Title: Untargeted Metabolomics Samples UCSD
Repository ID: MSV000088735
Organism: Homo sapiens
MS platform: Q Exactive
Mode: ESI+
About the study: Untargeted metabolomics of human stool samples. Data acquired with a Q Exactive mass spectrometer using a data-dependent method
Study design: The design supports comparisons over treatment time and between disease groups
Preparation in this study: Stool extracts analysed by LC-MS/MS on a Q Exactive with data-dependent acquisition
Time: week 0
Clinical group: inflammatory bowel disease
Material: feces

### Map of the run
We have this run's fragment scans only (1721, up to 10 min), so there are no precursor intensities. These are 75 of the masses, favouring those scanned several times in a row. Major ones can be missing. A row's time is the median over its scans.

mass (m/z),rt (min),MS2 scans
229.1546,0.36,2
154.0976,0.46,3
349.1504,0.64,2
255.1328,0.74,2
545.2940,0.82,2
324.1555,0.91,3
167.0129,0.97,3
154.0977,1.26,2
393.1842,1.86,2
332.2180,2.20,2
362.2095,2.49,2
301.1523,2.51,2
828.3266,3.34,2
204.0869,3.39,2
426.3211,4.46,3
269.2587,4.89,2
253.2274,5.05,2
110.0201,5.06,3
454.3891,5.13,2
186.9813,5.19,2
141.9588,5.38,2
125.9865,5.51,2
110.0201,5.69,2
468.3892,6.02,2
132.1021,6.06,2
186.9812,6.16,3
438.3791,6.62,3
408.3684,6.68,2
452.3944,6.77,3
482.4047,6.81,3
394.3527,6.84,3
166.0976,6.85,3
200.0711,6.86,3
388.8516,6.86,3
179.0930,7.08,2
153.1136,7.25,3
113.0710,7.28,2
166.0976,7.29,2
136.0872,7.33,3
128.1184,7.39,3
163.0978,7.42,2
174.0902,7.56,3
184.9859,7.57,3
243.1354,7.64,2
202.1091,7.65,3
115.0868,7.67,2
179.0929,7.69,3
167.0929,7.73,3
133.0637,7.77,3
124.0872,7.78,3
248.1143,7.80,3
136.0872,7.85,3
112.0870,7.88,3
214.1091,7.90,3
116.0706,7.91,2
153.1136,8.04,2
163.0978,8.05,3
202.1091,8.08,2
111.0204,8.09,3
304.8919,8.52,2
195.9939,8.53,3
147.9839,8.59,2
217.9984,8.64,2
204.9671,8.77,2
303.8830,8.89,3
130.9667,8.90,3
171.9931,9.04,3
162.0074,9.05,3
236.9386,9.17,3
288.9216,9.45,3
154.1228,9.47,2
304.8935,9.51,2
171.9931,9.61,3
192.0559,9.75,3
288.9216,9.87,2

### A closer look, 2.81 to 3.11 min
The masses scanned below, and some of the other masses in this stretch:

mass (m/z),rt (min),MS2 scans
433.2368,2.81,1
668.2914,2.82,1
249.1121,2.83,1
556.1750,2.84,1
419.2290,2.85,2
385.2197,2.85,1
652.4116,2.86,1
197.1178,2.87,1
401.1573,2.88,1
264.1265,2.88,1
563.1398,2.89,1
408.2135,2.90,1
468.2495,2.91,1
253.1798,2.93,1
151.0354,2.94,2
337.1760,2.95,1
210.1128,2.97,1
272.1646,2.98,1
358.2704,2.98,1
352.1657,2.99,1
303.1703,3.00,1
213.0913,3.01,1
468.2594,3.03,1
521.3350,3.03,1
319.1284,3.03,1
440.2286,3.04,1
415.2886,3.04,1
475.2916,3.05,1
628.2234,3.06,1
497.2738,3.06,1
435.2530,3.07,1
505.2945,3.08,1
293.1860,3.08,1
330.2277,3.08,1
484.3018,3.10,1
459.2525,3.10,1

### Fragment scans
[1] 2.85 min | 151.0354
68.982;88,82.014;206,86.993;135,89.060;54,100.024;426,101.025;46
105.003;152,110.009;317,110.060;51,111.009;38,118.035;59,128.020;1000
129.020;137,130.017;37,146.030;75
Probably not a sample metabolite as such: magnesium adduct ion, MgC5H7N2O2+. Estimated probability 0.79.

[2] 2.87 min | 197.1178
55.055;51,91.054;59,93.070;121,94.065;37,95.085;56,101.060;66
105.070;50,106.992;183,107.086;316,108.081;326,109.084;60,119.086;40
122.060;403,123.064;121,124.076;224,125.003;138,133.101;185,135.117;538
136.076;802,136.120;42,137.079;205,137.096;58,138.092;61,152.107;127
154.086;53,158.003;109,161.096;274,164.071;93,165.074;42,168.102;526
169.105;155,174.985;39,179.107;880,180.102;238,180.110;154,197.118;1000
Tentatively Loliolide, CC1(C)CC(O)CC2(C)OC(=O)C=C12 (C11H16O3, [M+H]+).

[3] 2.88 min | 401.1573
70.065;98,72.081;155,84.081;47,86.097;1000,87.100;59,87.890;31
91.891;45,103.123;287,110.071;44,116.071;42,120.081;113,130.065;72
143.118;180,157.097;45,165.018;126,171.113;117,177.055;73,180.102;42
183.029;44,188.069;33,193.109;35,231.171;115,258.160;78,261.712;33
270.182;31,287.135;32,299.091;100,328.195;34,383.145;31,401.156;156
By mass alone: 171.113 C8H15N2O2+, 143.118 C7H15N2O+, 130.065 C9H8N+, 120.081 C8H10N+, 103.123 C5H15N2+, 86.097 C5H12N+, 72.081 C4H10N+, 70.065 C4H8N+. Commonly read as 86.097 (leucine or isoleucine immonium), though other structures fit. Candidate ion formulas, none certain: C18H21N6O5+, score 0.43.

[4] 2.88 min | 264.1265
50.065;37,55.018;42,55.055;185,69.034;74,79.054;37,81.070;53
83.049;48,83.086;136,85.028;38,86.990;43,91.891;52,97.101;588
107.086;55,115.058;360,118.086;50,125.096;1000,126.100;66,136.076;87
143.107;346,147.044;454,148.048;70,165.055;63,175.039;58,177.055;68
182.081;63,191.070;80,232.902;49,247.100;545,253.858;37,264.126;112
The ion is C11H22NO4S+. Estimated probability 1.00. Class: Carboxylic acids and derivatives.
Annotated peaks:
  55.018 C3H3O+
  55.055 C4H7+
  69.034 C4H5O+
  81.070 C6H9+
  83.049 C5H7O+
  83.086 C6H11+
  86.990 C3H3OS+
  97.101 C7H13+
  107.086 C8H11+
  115.058 C6H11S+
  118.086 C5H12NO2+
  125.096 C8H13O+
  136.076 C8H10NO+
  143.107 C8H15O2+
  182.081 C9H12NO3+
  247.100 C11H19O4S+ loss of NH3
  264.126 precursor

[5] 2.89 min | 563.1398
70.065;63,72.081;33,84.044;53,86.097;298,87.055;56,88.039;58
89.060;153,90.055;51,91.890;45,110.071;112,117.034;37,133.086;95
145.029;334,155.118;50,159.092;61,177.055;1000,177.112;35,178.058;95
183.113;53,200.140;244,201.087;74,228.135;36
By mass alone: 159.092 C10H11N2+, 133.086 C6H13O3+, 110.071 C5H8N3+, 90.055 C3H8NO2+, 89.060 C4H9O2+, 88.039 C3H6NO2+, 87.055 C3H7N2O+, 86.097 C5H12N+, 84.044 C4H6NO+, 70.065 C4H8N+. Commonly read as 89.060 (polyethylene glycol unit), 86.097 (leucine or isoleucine immonium), though other structures fit.

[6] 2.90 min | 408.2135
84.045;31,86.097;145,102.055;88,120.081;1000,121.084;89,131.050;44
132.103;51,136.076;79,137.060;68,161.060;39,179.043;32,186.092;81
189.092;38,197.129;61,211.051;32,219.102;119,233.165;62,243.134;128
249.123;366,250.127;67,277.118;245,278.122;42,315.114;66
Ion formula probably C20H30N3O6+. A better scan would help confirm this. Estimated probability 0.70.
Structure candidates for C20H29N3O6 [M+H]+, most likely first:
  Glu-Leu-Phe, CC(C)CC(NC(=O)C(N)CCC(=O)O)C(=O)NC(Cc1ccccc1)C(=O)O (23%)
  Glu-Ile-Phe, CCC(C)C(NC(=O)C(N)CCC(=O)O)C(=O)NC(Cc1ccccc1)C(=O)O (18%)
  none of these (59%)
Annotated peaks:
  86.097 C5H12N+
  102.055 C4H8NO2+
  120.081 C8H10N+
  131.050 C9H7O+
  132.103 C6H14NO2+
  136.076 C8H10NO+
  137.060 C8H9O2+
  186.092 C12H12NO+
  197.129 C10H17N2O2+
  219.102 C13H15O3+
  233.165 C14H21N2O+
  243.134 C11H19N2O4+
  249.123 C13H17N2O3+
  277.118 C14H17N2O4+

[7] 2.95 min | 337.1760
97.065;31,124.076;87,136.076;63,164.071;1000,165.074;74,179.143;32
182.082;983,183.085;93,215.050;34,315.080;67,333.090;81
Likely formula C17H24N2O5 ([M+H]+, ion C17H25N2O5+). A better scan would help confirm this. Estimated probability 0.76.
Annotated peaks:
  124.076 C7H10NO+
  136.076 C8H10NO+
  164.071 C9H10NO2+
  182.082 C9H12NO3+

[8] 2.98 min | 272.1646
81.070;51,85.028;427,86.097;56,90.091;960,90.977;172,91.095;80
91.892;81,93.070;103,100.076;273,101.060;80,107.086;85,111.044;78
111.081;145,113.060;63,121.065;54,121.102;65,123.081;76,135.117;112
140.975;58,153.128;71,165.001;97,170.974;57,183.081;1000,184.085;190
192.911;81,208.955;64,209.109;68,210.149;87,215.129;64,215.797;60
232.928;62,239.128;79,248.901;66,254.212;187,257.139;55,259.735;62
Likely formula C17H21NO2 ([M+H]+, ion C17H22NO2+). Estimated probability 0.80.
Annotated peaks:
  81.070 C6H9+
  85.028 C4H5O2+
  86.097 C5H12N+
  90.091 C4H12NO+
  93.070 C7H9+
  100.076 C5H10NO+
  101.060 C5H9O2+
  107.086 C8H11+
  111.044 C6H7O2+
  111.081 C7H11O+
  113.060 C6H9O2+
  121.065 C8H9O+
  121.102 C9H13+
  123.081 C8H11O+
  135.117 C10H15+
  153.128 C10H17O+
  183.081 C13H11O+ loss of C4H11NO

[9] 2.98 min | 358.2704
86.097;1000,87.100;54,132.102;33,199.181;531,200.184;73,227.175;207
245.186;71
Likely formula C18H35N3O4 ([M+H]+, ion C18H36N3O4+). Estimated probability 0.99.
Structure candidates for C18H35N3O4 [M+H]+, most likely first:
  Leu-leu-leu, CC(C)CC(N)C(=O)NC(CC(C)C)C(=O)NC(CC(C)C)C(=O)O (15%)
  Ile-Ile-Ile, CCC(C)C(N)C(=O)NC(C(=O)NC(C(=O)O)C(C)CC)C(C)CC (4%)
  none of these (81%)
Annotated peaks:
  86.097 C5H12N+
  199.181 C11H23N2O+
  227.175 C12H23N2O2+
  245.186 C12H25N2O3+

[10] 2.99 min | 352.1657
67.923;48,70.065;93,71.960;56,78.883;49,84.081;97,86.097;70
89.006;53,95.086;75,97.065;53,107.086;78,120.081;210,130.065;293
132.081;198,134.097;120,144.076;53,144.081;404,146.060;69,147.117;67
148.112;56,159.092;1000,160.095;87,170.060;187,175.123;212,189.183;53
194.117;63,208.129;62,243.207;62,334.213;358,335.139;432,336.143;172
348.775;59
Likely Trp-Phe, NC(Cc1c[nH]c2ccccc12)C(=O)NC(Cc1ccccc1)C(=O)O or a close isomer (C20H21N3O3, [M+H]+). Estimated probability 0.87. Class: Carboxylic acids and derivatives.
Annotated peaks:
  70.065 C4H8N+
  84.081 C5H10N+
  86.097 C5H12N+
  95.086 C7H11+
  97.065 C6H9O+
  107.086 C8H11+
  120.081 C8H10N+
  130.065 C9H8N+
  132.081 C9H10N+
  134.097 C9H12N+
  144.076 C5H10N3O2+
  144.081 C10H10N+
  146.060 C9H8NO+
  147.117 C11H15+
  148.112 C10H14N+
  159.092 C10H11N2+
  170.060 C11H8NO+
  175.123 C11H15N2+
  194.117 C11H16NO2+
  335.139 C20H19N2O3+ loss of NH3

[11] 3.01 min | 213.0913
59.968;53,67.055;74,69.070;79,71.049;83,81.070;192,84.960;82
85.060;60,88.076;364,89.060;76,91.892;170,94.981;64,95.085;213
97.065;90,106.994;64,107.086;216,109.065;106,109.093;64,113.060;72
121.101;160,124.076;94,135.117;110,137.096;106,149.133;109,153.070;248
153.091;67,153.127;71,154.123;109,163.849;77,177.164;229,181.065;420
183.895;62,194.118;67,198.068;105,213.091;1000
Ion formula probably C14H13O2+.

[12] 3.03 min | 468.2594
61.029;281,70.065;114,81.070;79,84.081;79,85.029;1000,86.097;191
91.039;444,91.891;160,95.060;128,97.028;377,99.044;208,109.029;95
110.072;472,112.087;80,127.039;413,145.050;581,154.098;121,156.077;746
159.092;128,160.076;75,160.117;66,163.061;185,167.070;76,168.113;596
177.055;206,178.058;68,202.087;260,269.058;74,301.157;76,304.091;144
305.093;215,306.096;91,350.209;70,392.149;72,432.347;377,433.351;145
Ion formula probably C24H38NO8+. Estimated probability 0.57.
Annotated peaks:
  61.029 C2H5O2+
  81.070 C6H9+
  85.029 C4H5O2+
  91.039 C3H7O3+
  97.028 C5H5O2+
  99.044 C5H7O2+
  109.029 C6H5O2+
  127.039 C6H7O3+
  145.050 C6H9O4+
  160.076 C10H10NO+
  163.061 C6H11O5+
  167.070 C9H11O3+
  177.055 C10H9O3+
  202.087 C12H12NO2+

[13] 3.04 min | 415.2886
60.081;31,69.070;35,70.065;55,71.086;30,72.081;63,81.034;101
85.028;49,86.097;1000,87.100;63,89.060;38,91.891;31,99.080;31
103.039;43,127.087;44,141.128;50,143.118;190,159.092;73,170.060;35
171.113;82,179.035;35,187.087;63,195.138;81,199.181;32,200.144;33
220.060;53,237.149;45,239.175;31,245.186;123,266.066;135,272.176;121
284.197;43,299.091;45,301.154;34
By mass alone: 171.113 C8H15N2O2+, 159.092 C10H11N2+, 143.118 C7H15N2O+, 141.128 C9H17O+, 86.097 C5H12N+, 81.034 C5H5O+, 72.081 C4H10N+, 70.065 C4H8N+. Commonly read as 86.097 (leucine or isoleucine immonium), though other structures fit.

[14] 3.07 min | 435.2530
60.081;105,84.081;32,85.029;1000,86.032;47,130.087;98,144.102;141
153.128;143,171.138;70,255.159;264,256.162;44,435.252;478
By mass alone: 171.138 C10H19O2+, 153.128 C10H17O+, 144.102 C7H14NO2+, 130.087 C6H12NO2+, 85.029 C4H5O2+, 60.081 C3H10N+. Commonly read as 85.029 (the acylcarnitine marker), though other structures fit. Candidate ion formulas, none certain: C20H39N2O6S+, score 0.16.

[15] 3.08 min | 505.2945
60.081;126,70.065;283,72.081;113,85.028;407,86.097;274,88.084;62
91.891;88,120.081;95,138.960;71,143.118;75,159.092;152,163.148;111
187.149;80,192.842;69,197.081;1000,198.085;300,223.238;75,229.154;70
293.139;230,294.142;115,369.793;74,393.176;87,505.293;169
By mass alone: 163.148 C12H19+, 159.092 C10H11N2+, 143.118 C7H15N2O+, 120.081 C8H10N+, 86.097 C5H12N+, 85.028 C4H5O2+, 72.081 C4H10N+, 70.065 C4H8N+, 60.081 C3H10N+. Commonly read as 159.092 (tryptophan immonium), 86.097 (leucine or isoleucine immonium), 85.028 (the acylcarnitine marker), though other structures fit.

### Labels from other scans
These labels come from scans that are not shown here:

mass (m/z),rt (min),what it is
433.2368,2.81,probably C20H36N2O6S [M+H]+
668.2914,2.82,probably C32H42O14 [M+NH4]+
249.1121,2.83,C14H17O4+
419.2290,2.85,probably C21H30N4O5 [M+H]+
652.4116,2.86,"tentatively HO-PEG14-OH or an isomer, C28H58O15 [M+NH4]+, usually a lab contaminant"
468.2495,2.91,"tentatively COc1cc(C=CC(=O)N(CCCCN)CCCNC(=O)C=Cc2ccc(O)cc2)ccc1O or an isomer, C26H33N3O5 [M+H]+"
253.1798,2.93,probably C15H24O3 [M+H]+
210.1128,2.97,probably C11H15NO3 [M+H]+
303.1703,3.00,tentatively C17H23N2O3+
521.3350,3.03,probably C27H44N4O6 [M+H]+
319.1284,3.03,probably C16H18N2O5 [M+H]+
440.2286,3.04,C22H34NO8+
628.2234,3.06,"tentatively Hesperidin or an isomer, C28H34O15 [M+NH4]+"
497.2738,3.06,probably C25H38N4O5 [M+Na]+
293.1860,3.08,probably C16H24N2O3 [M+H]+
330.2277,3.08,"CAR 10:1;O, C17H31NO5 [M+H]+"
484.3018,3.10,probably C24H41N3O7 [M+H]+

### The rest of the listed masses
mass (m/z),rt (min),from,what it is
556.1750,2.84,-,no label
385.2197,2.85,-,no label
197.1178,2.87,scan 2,"tentatively Loliolide, C11H16O3 [M+H]+"
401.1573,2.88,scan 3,no label
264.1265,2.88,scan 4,C11H22NO4S+
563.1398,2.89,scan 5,no label
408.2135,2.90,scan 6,tentatively C20H30N3O6+
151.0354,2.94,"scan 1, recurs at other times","probably a magnesium adduct ion (perhaps background, or a peak's tail)"
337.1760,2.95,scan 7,probably C17H24N2O5 [M+H]+
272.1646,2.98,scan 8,probably C17H21NO2 [M+H]+
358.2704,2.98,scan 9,probably C18H35N3O4 [M+H]+
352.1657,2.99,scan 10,"likely Trp-Phe or an isomer, C20H21N3O3 [M+H]+"
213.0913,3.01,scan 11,tentatively C14H13O2+
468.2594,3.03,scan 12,tentatively C24H38NO8+
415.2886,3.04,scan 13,no label
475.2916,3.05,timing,probably [M+H]+ of the molecule that gives 497.2738 (C25H38N4O5)
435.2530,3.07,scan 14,no label
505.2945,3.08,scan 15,no label
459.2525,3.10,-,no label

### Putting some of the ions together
- At 3.06 min, 2 masses probably come from one molecule, C25H38N4O5: 497.2738 [M+Na]+ and 475.2916 [M+H]+.